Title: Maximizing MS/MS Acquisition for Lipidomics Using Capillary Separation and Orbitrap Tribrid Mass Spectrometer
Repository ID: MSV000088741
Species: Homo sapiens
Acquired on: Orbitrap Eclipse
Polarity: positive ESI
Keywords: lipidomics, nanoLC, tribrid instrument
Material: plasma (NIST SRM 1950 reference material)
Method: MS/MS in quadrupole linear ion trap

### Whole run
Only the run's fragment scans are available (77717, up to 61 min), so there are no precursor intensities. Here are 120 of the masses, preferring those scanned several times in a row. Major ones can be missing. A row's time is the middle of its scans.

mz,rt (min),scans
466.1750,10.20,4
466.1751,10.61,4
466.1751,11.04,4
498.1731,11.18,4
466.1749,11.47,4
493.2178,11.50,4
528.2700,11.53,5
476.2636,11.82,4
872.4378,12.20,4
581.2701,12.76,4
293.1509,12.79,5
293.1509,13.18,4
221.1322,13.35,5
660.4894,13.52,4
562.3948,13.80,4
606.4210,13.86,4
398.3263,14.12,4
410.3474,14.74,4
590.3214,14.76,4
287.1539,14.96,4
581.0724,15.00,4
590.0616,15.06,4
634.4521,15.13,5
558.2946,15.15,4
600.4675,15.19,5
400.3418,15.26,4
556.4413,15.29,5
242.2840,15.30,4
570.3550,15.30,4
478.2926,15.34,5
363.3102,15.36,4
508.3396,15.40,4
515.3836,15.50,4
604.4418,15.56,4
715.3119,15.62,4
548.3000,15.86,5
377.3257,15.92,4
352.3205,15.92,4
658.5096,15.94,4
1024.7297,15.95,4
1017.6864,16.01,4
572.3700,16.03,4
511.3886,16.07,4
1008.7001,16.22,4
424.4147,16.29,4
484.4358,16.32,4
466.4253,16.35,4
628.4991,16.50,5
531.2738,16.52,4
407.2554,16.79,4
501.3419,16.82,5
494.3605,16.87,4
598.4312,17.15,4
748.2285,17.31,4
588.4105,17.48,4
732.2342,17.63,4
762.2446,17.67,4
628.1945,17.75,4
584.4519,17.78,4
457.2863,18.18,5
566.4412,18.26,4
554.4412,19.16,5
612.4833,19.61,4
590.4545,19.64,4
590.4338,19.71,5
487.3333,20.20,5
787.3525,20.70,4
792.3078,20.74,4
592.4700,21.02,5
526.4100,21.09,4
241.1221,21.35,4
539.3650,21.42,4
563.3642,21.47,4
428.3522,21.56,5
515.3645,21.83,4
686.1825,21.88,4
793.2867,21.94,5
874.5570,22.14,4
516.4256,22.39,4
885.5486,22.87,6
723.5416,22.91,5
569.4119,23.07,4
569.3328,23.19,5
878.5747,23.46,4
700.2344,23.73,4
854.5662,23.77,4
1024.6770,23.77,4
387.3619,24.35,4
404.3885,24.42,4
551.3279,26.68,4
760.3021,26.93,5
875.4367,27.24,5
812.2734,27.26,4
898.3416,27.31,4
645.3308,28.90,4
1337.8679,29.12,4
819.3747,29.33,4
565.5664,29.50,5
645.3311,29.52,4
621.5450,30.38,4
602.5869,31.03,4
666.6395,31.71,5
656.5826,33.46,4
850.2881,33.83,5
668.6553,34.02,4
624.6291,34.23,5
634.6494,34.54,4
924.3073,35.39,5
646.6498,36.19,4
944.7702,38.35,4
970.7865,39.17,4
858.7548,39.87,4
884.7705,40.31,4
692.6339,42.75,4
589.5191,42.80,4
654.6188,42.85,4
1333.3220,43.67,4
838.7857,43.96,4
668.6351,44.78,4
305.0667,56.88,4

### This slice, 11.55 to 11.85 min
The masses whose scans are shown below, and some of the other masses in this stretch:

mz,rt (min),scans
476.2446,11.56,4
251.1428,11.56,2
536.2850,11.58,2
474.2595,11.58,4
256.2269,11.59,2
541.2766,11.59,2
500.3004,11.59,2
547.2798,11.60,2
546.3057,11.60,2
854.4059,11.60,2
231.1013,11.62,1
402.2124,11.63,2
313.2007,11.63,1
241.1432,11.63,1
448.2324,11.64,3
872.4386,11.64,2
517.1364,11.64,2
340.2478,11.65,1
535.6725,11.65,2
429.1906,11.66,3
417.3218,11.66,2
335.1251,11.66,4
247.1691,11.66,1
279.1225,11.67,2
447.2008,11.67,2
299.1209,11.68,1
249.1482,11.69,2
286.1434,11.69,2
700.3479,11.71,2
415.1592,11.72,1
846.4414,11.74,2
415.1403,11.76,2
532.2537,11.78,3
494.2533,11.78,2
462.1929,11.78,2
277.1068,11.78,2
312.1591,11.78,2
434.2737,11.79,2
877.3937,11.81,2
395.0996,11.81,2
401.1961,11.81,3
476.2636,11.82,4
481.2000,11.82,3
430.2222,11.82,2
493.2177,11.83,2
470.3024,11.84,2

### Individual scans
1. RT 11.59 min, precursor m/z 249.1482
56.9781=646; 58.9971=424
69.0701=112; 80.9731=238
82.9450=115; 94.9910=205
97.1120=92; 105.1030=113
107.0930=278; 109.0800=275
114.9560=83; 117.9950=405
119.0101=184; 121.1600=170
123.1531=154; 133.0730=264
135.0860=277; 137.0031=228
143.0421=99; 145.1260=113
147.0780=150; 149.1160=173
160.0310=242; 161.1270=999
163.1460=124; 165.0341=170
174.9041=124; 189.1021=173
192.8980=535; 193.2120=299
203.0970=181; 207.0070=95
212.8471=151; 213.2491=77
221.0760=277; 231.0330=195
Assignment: No formula scored well. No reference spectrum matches.

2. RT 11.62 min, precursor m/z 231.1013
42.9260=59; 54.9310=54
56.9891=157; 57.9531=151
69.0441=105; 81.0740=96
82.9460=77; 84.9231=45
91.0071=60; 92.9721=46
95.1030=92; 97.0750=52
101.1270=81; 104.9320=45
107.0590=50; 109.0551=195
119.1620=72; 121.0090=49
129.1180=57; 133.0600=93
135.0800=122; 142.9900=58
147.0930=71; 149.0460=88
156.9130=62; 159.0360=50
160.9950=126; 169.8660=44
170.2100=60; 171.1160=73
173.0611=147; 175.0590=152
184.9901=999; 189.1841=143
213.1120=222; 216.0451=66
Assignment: No formula scored well. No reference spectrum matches.

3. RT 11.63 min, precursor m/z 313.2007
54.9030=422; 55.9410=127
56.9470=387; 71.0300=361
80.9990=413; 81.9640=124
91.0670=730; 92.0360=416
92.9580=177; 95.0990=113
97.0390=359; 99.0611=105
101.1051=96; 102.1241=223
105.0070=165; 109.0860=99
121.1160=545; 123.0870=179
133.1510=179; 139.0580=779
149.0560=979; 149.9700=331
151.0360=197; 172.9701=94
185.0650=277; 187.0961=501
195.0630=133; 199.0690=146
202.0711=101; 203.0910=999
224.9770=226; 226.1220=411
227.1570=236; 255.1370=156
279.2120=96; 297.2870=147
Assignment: Ion formula probably C17H29O5+. This ion alone may not settle the call. Much of the strong signal is not assigned to this ion.

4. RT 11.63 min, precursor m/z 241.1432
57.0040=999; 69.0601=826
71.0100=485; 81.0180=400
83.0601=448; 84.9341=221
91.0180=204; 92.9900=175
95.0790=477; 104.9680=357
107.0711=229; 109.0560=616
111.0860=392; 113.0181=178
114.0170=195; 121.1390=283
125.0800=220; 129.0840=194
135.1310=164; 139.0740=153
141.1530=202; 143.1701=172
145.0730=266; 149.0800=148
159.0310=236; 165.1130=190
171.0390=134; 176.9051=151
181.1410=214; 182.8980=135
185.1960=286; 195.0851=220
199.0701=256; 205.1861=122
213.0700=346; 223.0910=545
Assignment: No formula scored well. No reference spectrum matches.

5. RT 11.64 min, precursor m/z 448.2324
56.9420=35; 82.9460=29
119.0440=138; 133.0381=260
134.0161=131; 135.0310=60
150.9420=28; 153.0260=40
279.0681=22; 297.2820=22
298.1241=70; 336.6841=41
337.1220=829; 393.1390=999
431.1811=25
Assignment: Ion formula probably C24H34NO7+. This scan alone may not settle the call. Much of the strong signal is not assigned to this ion.

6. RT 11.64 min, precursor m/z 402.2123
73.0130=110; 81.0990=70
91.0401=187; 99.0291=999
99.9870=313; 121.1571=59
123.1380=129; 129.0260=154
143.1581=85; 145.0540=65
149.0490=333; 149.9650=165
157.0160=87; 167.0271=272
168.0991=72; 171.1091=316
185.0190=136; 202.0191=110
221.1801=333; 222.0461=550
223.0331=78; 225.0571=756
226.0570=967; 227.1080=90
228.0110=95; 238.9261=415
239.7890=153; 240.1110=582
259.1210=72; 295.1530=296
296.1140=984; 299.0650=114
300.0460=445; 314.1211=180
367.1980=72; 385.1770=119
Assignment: Reads as siloxane background ion. This scan alone may not settle the call.

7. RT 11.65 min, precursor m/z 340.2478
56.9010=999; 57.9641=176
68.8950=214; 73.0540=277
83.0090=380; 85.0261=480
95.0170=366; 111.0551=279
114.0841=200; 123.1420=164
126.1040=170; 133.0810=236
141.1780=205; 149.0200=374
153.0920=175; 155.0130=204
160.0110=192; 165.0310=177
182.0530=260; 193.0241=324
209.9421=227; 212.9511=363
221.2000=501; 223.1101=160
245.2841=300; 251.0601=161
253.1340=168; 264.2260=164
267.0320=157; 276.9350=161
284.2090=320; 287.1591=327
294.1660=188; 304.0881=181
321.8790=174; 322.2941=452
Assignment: No formula scored well. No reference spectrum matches.

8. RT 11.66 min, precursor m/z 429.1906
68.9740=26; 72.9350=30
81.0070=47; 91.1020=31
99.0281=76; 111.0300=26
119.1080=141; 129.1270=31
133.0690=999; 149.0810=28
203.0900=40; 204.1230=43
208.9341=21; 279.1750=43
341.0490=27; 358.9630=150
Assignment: Ion formula probably C24H29O7+. This ion alone may not settle the call. Much of the strong signal is not assigned to this ion.

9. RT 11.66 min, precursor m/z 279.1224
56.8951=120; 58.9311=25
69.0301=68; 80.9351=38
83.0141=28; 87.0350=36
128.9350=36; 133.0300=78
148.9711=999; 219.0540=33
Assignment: Composition C15H19O5+; not identified further. This scan alone may not settle the call. Much of the strong signal is not assigned to this ion.

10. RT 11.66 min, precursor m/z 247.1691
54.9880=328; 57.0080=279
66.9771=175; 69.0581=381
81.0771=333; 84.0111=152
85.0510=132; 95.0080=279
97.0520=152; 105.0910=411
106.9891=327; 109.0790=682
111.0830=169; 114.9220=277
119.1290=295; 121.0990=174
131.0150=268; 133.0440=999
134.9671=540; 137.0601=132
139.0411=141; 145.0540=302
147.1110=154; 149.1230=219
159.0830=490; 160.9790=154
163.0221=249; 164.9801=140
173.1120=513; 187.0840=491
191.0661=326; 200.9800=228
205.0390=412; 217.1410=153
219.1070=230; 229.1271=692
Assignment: No formula scored well. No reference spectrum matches.

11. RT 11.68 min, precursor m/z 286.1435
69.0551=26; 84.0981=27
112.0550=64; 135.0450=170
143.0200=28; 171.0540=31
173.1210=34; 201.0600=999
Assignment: Ion formula probably C17H20NO3+. Much of the strong signal is not assigned to this ion.

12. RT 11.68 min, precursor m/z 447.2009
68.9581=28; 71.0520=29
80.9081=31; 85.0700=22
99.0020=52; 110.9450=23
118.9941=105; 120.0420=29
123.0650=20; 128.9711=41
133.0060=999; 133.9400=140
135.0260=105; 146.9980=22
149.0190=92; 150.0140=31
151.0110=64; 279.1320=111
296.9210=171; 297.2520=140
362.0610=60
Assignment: Ion formula probably C24H31O8+. This scan alone may not settle the call. Much of the strong signal is not assigned to this ion.

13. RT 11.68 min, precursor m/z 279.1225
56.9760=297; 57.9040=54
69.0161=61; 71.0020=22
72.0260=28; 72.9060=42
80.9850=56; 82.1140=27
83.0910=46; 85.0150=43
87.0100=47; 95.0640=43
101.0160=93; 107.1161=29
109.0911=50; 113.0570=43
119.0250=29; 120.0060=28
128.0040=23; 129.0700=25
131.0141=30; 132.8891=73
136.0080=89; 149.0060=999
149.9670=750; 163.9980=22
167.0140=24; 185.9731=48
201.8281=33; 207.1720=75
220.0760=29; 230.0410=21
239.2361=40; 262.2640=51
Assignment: Composition C15H19O5+; not identified further. This scan alone may not settle the call. Much of the strong signal is not assigned to this ion.

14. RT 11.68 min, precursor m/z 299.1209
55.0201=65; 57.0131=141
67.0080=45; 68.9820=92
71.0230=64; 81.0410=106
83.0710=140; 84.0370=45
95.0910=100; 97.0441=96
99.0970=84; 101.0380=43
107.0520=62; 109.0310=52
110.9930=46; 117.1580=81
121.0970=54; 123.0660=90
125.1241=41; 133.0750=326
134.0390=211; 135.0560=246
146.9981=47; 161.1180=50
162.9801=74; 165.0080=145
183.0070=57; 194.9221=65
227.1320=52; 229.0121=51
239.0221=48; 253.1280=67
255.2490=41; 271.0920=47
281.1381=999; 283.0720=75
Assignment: No formula scored well. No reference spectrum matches.

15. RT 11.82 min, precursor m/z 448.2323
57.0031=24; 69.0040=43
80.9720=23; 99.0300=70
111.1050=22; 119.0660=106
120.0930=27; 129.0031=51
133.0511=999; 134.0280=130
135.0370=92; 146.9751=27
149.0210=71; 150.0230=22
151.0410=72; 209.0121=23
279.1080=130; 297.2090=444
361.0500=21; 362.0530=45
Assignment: Ion formula probably C24H34NO7+. This scan alone may not settle the call.
Annotated peaks:
297.2090 C20H27NO+•

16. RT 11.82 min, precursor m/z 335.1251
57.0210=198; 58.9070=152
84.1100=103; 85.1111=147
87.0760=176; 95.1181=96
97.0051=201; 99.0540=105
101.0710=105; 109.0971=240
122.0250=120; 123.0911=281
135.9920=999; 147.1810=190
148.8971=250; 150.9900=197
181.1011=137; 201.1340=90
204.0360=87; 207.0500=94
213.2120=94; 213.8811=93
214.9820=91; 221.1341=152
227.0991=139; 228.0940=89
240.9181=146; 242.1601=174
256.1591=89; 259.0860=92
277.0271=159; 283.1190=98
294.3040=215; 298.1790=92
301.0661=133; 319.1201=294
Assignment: No formula scored well. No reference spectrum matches.

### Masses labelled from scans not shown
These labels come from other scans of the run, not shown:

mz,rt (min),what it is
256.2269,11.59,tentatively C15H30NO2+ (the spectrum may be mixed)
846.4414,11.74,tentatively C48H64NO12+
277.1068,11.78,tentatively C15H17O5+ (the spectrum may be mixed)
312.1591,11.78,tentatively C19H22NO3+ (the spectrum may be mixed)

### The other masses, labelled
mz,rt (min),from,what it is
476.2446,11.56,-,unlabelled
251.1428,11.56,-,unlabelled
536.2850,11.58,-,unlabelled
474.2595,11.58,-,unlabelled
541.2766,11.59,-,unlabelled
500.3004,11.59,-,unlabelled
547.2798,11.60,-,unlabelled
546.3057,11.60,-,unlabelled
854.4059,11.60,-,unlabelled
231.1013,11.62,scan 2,unlabelled
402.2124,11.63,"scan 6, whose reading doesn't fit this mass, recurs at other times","unlabelled (perhaps background, or a peak's tail)"
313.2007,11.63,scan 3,tentatively C17H29O5+ (the spectrum may be mixed)
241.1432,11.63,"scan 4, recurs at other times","unlabelled (perhaps background, or a peak's tail)"
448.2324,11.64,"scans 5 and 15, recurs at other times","tentatively C24H34NO7+ (the spectrum may be mixed) (perhaps background, or a peak's tail)"
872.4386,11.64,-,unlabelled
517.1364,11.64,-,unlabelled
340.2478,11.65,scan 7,unlabelled
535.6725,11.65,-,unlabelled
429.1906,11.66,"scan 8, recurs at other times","tentatively C24H29O7+ (the spectrum may be mixed) (perhaps background, or a peak's tail)"
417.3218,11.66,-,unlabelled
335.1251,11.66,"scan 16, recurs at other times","unlabelled (perhaps background, or a peak's tail)"
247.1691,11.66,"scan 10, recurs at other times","unlabelled (perhaps background, or a peak's tail)"
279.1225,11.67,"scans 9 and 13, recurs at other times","probably C15H19O5+ (the spectrum may be mixed) (perhaps background, or a peak's tail)"
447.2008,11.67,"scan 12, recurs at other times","tentatively C24H31O8+ (the spectrum may be mixed) (perhaps background, or a peak's tail)"
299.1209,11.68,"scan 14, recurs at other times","unlabelled (perhaps background, or a peak's tail)"
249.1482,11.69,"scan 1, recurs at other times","unlabelled (perhaps background, or a peak's tail)"
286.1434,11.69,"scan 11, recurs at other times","tentatively C17H20NO3+ (the spectrum may be mixed) (perhaps background, or a peak's tail)"
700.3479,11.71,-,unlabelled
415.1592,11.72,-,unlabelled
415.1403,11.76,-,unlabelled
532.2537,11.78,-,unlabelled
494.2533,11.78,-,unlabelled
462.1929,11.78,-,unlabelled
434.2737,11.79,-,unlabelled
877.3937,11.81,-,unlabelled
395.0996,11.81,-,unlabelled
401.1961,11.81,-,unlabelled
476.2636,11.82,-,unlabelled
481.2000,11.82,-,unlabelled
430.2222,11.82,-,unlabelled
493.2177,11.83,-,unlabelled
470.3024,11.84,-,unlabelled